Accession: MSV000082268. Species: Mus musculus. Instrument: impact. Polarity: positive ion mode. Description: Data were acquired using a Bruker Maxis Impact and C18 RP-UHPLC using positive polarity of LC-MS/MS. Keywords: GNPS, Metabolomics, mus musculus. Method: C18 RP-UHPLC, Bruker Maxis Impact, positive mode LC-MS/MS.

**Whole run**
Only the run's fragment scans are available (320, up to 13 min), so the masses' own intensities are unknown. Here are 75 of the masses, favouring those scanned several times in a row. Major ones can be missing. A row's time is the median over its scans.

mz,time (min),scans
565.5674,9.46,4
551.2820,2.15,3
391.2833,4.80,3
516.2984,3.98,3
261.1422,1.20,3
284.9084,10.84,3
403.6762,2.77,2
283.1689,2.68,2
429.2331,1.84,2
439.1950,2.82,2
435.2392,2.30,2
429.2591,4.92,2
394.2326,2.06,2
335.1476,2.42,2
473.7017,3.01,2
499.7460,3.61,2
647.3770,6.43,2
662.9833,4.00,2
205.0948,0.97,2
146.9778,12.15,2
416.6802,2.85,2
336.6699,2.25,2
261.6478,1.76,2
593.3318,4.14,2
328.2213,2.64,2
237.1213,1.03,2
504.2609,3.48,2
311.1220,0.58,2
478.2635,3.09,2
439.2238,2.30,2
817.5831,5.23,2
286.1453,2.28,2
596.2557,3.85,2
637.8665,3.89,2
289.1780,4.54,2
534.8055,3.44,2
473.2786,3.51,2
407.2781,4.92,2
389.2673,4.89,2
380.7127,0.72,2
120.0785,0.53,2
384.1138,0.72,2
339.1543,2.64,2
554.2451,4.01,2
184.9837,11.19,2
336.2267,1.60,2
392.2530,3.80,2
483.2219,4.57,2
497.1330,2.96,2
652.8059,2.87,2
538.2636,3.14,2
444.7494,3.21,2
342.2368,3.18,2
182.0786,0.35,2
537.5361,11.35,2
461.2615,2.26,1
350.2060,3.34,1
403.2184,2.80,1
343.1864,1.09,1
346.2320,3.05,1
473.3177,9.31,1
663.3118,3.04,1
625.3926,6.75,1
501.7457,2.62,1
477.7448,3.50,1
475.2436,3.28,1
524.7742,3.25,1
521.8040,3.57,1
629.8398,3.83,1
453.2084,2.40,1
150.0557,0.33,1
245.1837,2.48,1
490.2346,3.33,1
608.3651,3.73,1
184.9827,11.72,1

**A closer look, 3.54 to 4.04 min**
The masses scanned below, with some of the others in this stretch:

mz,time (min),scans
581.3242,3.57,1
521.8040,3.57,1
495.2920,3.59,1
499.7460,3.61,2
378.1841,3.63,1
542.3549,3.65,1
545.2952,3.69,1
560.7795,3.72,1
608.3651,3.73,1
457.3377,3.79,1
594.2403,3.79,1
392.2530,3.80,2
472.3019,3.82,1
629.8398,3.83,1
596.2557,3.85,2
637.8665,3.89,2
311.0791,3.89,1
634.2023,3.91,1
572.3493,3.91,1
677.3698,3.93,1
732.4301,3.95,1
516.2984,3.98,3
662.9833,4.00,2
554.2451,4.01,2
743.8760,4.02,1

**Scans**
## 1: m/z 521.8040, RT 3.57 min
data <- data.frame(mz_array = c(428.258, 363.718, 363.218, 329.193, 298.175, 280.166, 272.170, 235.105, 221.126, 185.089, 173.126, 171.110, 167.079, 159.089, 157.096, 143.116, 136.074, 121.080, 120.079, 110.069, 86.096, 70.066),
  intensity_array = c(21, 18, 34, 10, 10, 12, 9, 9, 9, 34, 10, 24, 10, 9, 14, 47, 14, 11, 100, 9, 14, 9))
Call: Fragments with one fitting formula: 86.096 C5H12N+.

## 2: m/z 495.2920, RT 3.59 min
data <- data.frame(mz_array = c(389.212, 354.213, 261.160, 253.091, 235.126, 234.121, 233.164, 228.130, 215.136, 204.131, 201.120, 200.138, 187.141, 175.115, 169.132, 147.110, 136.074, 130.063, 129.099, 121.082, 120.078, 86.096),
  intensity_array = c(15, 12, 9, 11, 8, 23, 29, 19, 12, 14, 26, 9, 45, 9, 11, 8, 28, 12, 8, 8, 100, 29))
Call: Fragments with one fitting formula: 86.096 C5H12N+.

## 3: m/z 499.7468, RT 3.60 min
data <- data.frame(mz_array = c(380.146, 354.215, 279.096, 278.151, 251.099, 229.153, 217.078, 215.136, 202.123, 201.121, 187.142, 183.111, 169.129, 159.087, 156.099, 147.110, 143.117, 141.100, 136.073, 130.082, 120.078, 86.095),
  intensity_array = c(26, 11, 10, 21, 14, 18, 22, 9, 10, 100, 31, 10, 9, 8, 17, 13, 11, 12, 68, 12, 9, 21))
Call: Fragments with one fitting formula: 86.095 C5H12N+.

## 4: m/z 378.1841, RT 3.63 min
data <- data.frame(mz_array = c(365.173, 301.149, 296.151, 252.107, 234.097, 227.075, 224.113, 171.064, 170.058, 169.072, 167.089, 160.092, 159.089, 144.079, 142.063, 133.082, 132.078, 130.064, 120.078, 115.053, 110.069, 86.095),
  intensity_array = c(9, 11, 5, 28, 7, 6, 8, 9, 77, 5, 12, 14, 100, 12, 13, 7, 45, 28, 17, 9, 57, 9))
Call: Fragments with one fitting formula: 144.079 C10H10N+, 130.064 C9H8N+, 115.053 C9H7+, 86.095 C5H12N+.

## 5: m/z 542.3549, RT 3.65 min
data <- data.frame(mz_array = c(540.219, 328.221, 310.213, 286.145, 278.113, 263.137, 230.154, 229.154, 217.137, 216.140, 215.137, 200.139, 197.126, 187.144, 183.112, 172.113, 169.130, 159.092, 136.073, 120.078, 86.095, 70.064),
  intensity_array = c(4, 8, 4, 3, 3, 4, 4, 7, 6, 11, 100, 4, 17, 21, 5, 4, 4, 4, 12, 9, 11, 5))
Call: C26H48N5O7+; most likely C26H47N5O7 as [M+H]+. No structure assigned.
Fragment ions: 70.064 C4H8N+ | 86.095 C5H12N+ | 183.112 C9H15N2O2+ | 187.144 C9H19N2O2+ | 197.126 C10H17N2O2+ | 215.137 C10H19N2O3+ | 229.154 C11H21N2O3+ | 328.221 C16H30N3O4+

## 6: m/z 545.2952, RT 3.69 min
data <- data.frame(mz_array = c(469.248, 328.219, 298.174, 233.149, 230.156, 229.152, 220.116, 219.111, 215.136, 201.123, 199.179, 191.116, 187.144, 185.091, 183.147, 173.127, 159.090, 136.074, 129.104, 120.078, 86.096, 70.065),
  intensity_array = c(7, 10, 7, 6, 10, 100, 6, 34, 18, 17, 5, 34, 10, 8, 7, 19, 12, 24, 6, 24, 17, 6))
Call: Tentative composition C28H41N4O7+. Another ion of the same compound would help confirm this.
Fragment ions: 70.065 C4H8N+ | 86.096 C5H12N+ | 159.090 C10H11N2+ | 173.127 C8H17N2O2+ | 183.147 C10H19N2O+ | 185.091 C8H13N2O3+ | 187.144 C9H19N2O2+ | 191.116 C11H15N2O+ | 199.179 C11H23N2O+ | 201.123 C9H17N2O3+ | 215.136 C10H19N2O3+ | 219.111 C12H15N2O2+ | 229.152 C11H21N2O3+ | 233.149 C10H21N2O4+ | 298.174 C14H24N3O4+ | 328.219 C16H30N3O4+

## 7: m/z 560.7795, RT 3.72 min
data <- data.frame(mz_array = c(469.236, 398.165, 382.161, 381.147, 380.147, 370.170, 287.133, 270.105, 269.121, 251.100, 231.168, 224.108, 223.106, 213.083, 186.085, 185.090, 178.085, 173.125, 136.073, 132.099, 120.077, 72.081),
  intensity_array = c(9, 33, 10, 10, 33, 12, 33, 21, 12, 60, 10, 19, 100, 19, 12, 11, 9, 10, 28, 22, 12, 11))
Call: Fragments with one fitting formula: 72.081 C4H10N+.

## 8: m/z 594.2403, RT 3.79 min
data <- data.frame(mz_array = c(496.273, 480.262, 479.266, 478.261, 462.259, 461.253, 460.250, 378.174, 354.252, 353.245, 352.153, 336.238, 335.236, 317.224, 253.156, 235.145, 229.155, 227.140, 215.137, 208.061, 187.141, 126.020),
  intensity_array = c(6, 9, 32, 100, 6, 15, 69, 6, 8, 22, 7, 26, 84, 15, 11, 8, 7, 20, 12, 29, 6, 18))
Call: C26H44NO10S2+; most likely C26H43NO10S2 as [M+H]+. No structure assigned.
Fragment ions: 126.020 C2H8NO3S+ | 208.061 C7H14NO4S+ | 227.140 C16H19O+ | 229.155 C16H21O+ | 235.145 C18H19+ | 253.156 C18H21O+ | 352.153 C18H26NO4S+

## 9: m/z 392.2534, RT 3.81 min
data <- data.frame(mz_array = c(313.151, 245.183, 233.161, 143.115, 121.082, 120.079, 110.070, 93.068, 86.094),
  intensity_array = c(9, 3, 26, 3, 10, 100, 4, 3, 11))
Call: [M+H]+ of C21H33N3O4; a weak lead is Phe-Leu-Ile, CCC(C)C(NC(=O)C(CC(C)C)NC(=O)C(N)Cc1ccccc1)C(=O)O or something close to it.
Fragment ions: 86.094 C5H12N+ | 233.161 C14H21N2O+

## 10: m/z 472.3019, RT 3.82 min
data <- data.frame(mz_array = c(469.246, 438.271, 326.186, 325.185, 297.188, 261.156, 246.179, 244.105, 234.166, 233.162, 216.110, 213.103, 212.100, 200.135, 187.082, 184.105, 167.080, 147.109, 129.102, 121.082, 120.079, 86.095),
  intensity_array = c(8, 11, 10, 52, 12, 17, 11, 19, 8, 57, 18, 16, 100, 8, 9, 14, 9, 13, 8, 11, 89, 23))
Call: Fragments with one fitting formula: 129.102 C6H13N2O+, 86.095 C5H12N+.

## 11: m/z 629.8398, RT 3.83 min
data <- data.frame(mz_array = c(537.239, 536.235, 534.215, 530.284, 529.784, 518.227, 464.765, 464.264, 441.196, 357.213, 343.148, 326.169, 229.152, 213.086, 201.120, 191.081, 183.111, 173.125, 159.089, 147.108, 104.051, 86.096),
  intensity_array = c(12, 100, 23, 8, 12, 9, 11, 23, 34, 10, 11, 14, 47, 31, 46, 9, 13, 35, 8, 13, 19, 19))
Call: Fragments with one fitting formula: 86.096 C5H12N+.

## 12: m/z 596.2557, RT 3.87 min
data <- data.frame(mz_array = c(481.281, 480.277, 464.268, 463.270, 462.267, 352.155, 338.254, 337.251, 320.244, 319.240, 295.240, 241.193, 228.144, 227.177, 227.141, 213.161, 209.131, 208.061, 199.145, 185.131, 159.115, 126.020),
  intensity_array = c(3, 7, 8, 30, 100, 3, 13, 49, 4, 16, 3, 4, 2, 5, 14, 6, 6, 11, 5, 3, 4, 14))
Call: [M+H]+ of C26H45NO10S2; a weak lead is 3-Sulfocholyltaurine, CC(CCC(=O)NCCS(=O)(=O)O)C1CCC2C3C(O)CC4CC(OS(=O)(=O)O)CCC4(C)C3CC(O)C12C or something close to it. Likely class: Steroids and steroid derivatives.
Chance of each structure for C26H45NO10S2 [M+H]+: 3-Sulfocholyltaurine, CC(CCC(=O)NCCS(=O)(=O)O)C1CCC2C3C(O)CC4CC(OS(=O)(=O)O)CCC4(C)C3CC(O)C12C (0.40) | CC(CCC(=O)NCCS(=O)(=O)O)C1CCC2C3C(OS(=O)(=O)O)CC4CC(O)CCC4(C)C3CC(O)C12C (0.13) | CC(CCC(=O)NCCS(=O)(=O)O)C1CCC2C3C(OS(=O)(=O)O)C(O)C4CC(O)CCC4(C)C3CCC12C (0.06) | something else (0.41)
Fragment ions: 126.020 C2H8NO3S+ | 159.115 C12H15+ | 199.145 C15H19+ | 208.061 C7H14NO4S+ | 209.131 C16H17+ | 213.161 C16H21+ | 227.141 C16H19O+ | 227.177 C17H23+

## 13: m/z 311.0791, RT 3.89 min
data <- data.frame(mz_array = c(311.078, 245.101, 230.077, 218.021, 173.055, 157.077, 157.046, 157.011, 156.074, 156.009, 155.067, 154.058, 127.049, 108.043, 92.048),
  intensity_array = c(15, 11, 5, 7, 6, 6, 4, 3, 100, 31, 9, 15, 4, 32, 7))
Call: Likely Sulfadimethoxine, COc1cc(NS(=O)(=O)c2ccc(N)cc2)nc(OC)n1 (C12H14N4O4S, [M+H]+). Likely class: Benzene and substituted derivatives.
Chance of each structure for C12H14N4O4S [M+H]+: Sulfadimethoxine, COc1cc(NS(=O)(=O)c2ccc(N)cc2)nc(OC)n1 (0.79) | sulphamoprine, COc1cc(OC)nc(NS(=O)(=O)c2ccc(N)cc2)n1 (0.09) | Sulfadoxine, COc1ncnc(NS(=O)(=O)c2ccc(N)cc2)c1OC (0.05) | something else (0.07)
Fragment ions: 92.048 C6H6N+ | 108.043 C6H6NO+ | 154.058 C6H8N3O2+ | 156.009 C6H6NO2S+ | 156.074 C6H10N3O2+ | 218.021 C6H8N3O4S+ (loss of C6H7N) | 245.101 C12H13N4O2+ (loss of H2O2S) | 311.078 C12H15N4O4S+ (precursor)

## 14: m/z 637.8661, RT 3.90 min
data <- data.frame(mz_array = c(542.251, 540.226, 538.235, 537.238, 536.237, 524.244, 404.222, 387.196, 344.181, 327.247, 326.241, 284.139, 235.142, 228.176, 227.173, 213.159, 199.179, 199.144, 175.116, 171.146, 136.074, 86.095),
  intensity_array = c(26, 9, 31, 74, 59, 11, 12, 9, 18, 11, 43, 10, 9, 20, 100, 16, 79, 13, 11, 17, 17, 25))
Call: Fragments with one fitting formula: 86.095 C5H12N+.

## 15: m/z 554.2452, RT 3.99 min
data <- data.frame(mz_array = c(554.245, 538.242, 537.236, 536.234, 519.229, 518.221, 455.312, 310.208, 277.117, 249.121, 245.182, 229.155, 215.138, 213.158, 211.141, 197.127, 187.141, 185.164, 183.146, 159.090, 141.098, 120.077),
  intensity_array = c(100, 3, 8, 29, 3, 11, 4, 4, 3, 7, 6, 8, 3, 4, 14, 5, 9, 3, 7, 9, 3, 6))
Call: Mass differences fit H2O to 536.234, 2 H2O to 518.221. Formula candidates: C27H37N3NaO8+, score 0.32.

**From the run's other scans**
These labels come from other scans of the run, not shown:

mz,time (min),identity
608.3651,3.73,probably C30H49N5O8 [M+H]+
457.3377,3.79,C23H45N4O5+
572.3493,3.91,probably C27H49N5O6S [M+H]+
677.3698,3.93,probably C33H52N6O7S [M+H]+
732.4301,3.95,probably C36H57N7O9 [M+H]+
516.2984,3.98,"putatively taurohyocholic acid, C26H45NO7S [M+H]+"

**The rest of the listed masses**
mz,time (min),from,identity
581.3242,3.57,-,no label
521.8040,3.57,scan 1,no label
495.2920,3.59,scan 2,no label
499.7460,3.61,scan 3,no label
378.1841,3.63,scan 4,no label
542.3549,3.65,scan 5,probably C26H47N5O7 [M+H]+
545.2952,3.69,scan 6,tentatively C28H41N4O7+
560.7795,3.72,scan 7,no label
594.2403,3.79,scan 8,probably C26H43NO10S2 [M+H]+
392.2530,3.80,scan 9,"tentatively Phe-Leu-Ile or an isomer, C21H33N3O4 [M+H]+"
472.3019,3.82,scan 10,no label
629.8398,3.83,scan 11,no label
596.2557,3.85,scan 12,"tentatively 3-Sulfocholyltaurine or an isomer, C26H45NO10S2 [M+H]+"
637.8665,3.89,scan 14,no label
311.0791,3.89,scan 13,"likely Sulfadimethoxine, C12H14N4O4S [M+H]+, often an added standard"
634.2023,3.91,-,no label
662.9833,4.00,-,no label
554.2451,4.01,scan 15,no label
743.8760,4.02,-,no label